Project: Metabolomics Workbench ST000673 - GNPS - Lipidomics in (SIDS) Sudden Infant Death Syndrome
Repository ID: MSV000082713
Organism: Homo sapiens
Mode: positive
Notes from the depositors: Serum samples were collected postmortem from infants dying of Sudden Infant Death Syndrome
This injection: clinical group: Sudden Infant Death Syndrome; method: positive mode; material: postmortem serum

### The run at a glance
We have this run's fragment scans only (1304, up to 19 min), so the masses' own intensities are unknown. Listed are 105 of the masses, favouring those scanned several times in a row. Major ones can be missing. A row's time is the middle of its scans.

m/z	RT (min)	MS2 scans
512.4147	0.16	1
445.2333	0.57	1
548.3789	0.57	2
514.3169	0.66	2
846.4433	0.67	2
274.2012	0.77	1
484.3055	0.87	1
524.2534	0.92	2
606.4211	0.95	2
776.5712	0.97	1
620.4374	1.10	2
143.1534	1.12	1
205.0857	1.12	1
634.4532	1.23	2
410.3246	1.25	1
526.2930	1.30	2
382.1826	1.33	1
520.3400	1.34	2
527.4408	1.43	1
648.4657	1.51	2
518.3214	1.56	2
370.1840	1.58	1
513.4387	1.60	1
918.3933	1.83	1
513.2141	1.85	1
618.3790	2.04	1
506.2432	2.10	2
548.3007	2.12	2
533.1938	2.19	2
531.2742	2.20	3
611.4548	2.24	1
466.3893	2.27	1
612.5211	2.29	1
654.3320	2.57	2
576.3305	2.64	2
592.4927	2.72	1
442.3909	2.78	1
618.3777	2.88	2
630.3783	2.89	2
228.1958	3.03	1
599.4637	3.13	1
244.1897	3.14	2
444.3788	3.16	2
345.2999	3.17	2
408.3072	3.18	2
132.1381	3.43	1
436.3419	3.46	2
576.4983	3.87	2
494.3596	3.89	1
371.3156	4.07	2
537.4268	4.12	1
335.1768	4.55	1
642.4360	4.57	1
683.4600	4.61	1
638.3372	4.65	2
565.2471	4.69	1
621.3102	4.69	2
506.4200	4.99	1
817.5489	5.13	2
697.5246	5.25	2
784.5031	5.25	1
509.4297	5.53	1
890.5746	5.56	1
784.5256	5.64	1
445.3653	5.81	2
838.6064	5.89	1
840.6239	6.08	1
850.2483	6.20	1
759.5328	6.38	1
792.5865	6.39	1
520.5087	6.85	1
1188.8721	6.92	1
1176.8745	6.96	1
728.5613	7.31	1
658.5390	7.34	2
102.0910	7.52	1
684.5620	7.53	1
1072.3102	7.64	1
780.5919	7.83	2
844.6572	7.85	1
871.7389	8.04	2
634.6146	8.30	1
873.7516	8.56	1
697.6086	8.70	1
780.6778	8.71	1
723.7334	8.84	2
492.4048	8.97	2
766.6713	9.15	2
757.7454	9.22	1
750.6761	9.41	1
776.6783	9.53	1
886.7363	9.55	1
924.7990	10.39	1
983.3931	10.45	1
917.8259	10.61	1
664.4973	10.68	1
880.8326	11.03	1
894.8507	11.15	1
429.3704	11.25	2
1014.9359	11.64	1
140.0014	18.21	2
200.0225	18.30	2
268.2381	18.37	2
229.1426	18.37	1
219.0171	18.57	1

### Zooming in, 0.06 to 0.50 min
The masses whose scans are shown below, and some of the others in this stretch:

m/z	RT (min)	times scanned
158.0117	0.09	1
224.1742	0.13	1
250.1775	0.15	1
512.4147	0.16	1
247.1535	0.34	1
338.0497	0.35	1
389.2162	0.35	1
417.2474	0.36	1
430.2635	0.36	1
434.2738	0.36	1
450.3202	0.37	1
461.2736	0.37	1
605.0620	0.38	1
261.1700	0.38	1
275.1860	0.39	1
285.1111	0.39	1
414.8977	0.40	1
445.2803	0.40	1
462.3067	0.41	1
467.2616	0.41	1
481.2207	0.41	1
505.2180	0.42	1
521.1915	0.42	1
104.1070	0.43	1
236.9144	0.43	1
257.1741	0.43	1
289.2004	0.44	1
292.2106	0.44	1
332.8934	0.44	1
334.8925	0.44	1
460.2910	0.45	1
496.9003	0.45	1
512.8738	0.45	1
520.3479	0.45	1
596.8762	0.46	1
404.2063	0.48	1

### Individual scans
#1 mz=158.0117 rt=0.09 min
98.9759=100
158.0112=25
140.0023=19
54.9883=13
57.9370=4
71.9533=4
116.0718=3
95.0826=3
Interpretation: Likely inorganic or metal-containing ion.

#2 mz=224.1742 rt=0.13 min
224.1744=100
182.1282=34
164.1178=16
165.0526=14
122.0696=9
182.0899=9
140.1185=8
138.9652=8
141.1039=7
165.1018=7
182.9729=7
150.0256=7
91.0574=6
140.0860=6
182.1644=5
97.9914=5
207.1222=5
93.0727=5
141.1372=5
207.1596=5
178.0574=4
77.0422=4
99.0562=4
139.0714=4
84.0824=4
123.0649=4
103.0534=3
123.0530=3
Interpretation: Neutral losses: C2H2O to 182.1644, C3H6 to 182.1282, C3H9N to 165.1018. Small ions: 164.1178 C9H14N3+, 140.1185 C7H14N3+. Formula: undetermined. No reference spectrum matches.

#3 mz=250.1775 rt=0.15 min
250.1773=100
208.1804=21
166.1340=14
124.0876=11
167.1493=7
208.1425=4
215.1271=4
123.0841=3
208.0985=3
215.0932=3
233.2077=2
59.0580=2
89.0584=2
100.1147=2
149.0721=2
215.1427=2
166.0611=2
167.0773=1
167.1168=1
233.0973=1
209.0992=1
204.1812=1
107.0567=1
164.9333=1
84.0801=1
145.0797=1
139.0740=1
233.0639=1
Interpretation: Ion C13H25NNaO2+, likely [M+Na]+ of C13H25NO2; structure open. This ion alone may not settle the call.
Peaks: 84.0801: C5H10N+; 139.0740: C6H12NaO2+; 250.1773: precursor

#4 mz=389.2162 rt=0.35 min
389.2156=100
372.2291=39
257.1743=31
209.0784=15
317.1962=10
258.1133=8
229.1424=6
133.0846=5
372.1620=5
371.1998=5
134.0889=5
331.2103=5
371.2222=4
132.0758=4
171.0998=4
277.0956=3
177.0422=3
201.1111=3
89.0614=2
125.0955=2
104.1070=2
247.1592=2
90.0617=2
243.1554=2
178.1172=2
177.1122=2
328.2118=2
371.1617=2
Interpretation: Neutral losses: C5H8O4 to 257.1743. Small ions: 104.1070 C5H14NO+. Formula: undetermined. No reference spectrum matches.

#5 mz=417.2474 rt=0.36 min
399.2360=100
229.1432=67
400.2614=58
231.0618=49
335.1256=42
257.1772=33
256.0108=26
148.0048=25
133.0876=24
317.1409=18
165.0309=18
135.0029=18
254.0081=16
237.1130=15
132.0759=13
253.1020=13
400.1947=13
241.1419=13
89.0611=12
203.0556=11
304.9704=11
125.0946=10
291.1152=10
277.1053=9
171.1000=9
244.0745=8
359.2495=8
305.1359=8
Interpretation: Ion formula C21H37O8+; adduct and structure open. This ion alone may not settle the call.

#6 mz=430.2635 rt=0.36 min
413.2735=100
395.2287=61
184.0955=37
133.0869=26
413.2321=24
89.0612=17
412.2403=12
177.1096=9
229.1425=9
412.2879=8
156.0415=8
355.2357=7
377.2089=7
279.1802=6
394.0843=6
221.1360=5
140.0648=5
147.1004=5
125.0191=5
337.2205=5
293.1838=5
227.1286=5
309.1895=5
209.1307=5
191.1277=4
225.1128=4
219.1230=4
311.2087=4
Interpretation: Neutral losses: H2O + NH3 to 395.2287. Small ions: 133.0869 C6H13O3+. Often a marker: 133.0869 (polyethylene glycol unit); isomers are possible. Formula: undetermined. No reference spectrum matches.

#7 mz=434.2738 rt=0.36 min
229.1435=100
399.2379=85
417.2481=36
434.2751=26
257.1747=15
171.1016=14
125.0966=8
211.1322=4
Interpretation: Ion C21H40NO8+, likely [M+NH4]+ of C21H36O8; structure open. Class: Fatty Acyls.
Peaks: 125.0966: C8H13O+; 171.1016: C9H15O3+; 229.1435: C12H21O4+; 257.1747: C14H25O4+; 399.2379: C21H35O7+; 417.2481: C21H37O8+; 434.2751: precursor
Candidates for C21H36O8 [M+NH4]+, with the chance of each: 9-[2-(8-carboxyoctanoyloxy)propoxy]-9-oxononanoic acid, CC(COC(=O)CCCCCCCC(=O)O)OC(=O)CCCCCCCC(=O)O 7%; CC(C)(COC(=O)CCCCCCCC(=O)O)COC(=O)CCCCCC(=O)O (in silico) 5%; none of these 88%

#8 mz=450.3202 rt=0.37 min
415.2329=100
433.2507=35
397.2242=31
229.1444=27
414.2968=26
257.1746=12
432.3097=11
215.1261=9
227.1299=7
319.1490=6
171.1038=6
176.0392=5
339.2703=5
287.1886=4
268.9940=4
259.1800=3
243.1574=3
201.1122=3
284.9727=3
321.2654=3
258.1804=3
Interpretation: Tentative composition C26H44NO5+.

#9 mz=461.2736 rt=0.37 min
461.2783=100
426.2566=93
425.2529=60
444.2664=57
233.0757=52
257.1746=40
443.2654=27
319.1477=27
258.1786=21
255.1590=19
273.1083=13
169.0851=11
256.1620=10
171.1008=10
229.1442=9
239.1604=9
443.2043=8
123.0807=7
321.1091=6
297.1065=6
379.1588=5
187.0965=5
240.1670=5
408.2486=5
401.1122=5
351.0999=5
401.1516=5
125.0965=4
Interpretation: Neutral losses: H2O to 443.2654, 2 H2O to 425.2529. Small ions: 123.0807 C8H11O+. Formula: undetermined. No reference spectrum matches.

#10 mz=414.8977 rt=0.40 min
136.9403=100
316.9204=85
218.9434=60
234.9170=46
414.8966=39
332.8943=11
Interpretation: Likely inorganic or metal-containing ion.

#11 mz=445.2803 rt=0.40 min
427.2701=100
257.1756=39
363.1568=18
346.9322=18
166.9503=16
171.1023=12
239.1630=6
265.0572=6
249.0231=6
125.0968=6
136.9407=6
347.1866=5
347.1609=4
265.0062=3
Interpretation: Neutral losses: H2O to 427.2701. Tentative formulas, best first: C23H41O8+, score 0.71; C24H37N4O4+, score 0.28. If right, neutral C23H40O8, [M+H]+. If C23H41O8+: assigned product ions: 427.2701 C23H39O7+, 347.1866 C20H27O5+, 257.1756 C14H25O4+, 171.1023 C9H15O3+, 125.0968 C8H13O+. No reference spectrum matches.

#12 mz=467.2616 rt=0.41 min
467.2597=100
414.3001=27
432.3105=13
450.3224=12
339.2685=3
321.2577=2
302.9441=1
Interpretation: Ion formula C23H40NaO8+; adduct and structure open. This ion alone may not settle the call.

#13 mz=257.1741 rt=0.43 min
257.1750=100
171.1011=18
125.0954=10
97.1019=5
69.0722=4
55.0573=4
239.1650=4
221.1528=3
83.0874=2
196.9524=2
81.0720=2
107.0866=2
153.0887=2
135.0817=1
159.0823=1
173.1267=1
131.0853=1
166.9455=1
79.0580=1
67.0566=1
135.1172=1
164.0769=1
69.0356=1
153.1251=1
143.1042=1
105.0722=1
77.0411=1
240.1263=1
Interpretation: Ion formula C14H25O4+; adduct and structure open.
Peaks: 97.1019: C7H13+; 107.0866: C8H11+; 125.0954: C8H13O+; 131.0853: C10H11+; 135.1172: C10H15+; 171.1011: C9H15O3+; 221.1528: C14H21O2+; 239.1650: C14H23O3+; 257.1750: precursor
Candidates for C14H24O4 [M+H]+, with the chance of each: 3,3-dimethyl-1,5-dioxacyclotetradecane-6,14-dione, CC1(C)COC(=O)CCCCCCCC(=O)OC1 26%; 1,7-dioxacyclohexadecane-8,16-dione, O=C1CCCCCCCC(=O)OCCCCCO1 13%; none of these 61%

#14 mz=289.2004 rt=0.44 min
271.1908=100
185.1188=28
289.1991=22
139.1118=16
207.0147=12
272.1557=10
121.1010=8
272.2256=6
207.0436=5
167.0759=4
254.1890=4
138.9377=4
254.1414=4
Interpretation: Ion C15H29O5+, likely [M+H]+ of C15H28O5; structure open.
Peaks: 121.1010: C9H13+; 139.1118: C9H15O+; 271.1908: C15H27O4+; 289.1991: precursor
Candidates for C15H28O5 [M+H]+, with the chance of each: 10-(4-hydroxypentoxy)-10-oxodecanoic acid, CC(O)CCCOC(=O)CCCCCCCCC(=O)O 15%; 10-(5-hydroxypentoxy)-10-oxodecanoic acid, O=C(O)CCCCCCCCC(=O)OCCCCCO 5%; neopentyl glycol sebacate, CC(C)(CO)COC(=O)CCCCCCCCC(=O)O 4%; none of these 76%

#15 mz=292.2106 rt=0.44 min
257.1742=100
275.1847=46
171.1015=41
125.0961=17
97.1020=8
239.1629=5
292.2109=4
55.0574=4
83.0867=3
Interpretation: [M+NH4]+ of C14H26O5; best candidate, uncertain: neopentyl glycol azelate, CC(C)(CO)COC(=O)CCCCCCCC(=O)O.
Peaks: 97.1020: C7H13+; 125.0961: C8H13O+; 257.1742: C14H25O4+; 275.1847: C14H27O5+; 292.2109: precursor
Candidates for C14H26O5 [M+NH4]+, with the chance of each: neopentyl glycol azelate, CC(C)(CO)COC(=O)CCCCCCCC(=O)O 51%; 9-(5-hydroxypentoxy)-9-oxononanoic acid, O=C(O)CCCCCCCC(=O)OCCCCCO 4%; none of these 45%

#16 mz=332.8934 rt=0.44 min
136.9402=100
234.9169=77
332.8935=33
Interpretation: Likely inorganic or metal-containing ion. This scan alone may not settle the call.

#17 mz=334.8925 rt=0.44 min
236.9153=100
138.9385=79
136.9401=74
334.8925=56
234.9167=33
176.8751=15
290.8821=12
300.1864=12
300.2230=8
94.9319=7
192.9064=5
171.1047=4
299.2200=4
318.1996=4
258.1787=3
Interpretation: Likely inorganic or metal-containing ion.

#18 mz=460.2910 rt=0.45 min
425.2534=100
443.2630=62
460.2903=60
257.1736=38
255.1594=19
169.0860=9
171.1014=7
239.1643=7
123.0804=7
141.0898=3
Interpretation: Neutral losses: H2O + NH3 to 425.2534. Formula: undetermined. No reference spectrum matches.

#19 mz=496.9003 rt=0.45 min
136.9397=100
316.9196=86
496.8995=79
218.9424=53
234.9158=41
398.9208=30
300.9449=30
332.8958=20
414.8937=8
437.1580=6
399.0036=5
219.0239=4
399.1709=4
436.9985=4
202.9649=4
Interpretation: Likely inorganic or metal-containing ion.

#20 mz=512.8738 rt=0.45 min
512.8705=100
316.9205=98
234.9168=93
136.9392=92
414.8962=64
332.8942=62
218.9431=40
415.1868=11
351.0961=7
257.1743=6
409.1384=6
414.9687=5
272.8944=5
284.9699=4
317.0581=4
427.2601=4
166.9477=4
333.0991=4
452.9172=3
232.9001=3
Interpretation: Likely inorganic or metal-containing ion.

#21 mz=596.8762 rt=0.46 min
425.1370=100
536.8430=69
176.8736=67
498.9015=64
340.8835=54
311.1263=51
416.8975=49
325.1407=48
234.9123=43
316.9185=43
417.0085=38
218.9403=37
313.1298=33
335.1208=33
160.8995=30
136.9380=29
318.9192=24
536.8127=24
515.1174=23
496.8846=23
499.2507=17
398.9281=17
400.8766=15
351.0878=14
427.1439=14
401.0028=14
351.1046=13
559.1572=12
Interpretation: Likely inorganic or metal-containing ion. This scan alone may not settle the call.

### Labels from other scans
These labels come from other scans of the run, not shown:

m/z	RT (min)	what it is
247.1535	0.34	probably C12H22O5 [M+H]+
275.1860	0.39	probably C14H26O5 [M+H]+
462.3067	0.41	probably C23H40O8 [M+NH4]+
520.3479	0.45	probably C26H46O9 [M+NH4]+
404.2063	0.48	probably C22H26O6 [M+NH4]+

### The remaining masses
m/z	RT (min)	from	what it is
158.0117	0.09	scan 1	probably an inorganic or metal-containing ion
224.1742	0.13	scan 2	unassigned
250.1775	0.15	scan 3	probably C13H25NO2 [M+Na]+
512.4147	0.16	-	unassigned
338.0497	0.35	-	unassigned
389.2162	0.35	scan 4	unassigned
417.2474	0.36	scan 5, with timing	probably [M+H]+ of the molecule that gives 434.2738 (C21H36O8)
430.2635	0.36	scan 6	unassigned
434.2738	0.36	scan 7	probably C21H36O8 [M+NH4]+
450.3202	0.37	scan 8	tentatively C26H44NO5+
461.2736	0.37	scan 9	unassigned
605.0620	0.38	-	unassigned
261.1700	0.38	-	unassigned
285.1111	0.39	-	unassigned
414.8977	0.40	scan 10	probably an inorganic or metal-containing ion
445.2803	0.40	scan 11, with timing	probably [M+H]+ of the molecule that gives 462.3067 (C23H40O8)
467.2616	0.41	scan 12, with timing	probably [M+Na]+ of the molecule that gives 462.3067 (C23H40O8)
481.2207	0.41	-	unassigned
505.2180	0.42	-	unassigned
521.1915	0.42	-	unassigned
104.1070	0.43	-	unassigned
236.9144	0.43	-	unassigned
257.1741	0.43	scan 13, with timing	probably [M+H-H2O]+ of the molecule that gives 292.2106 (tentatively neopentyl glycol azelate), usually a lab contaminant
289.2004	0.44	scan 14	probably C15H28O5 [M+H]+
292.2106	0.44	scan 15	tentatively neopentyl glycol azelate, C14H26O5 [M+NH4]+, usually a lab contaminant
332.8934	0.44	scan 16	probably an inorganic or metal-containing ion
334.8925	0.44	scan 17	probably an inorganic or metal-containing ion
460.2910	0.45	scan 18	unassigned
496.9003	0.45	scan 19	probably an inorganic or metal-containing ion
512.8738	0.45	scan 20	probably an inorganic or metal-containing ion
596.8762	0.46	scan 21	probably an inorganic or metal-containing ion

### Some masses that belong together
- At 0.36 min, 2 masses probably come from one molecule, C21H36O8: 434.2738 [M+NH4]+ and 417.2474 [M+H]+.
- At 0.41 min, 3 masses probably come from one molecule, C23H40O8: 462.3067 [M+NH4]+, 445.2803 [M+H]+ and 467.2616 [M+Na]+.
- At 0.44 min, 2 masses probably come from one molecule, tentatively neopentyl glycol azelate (C14H26O5), usually a lab contaminant: 292.2106 [M+NH4]+ and 257.1741 [M+H-H2O]+.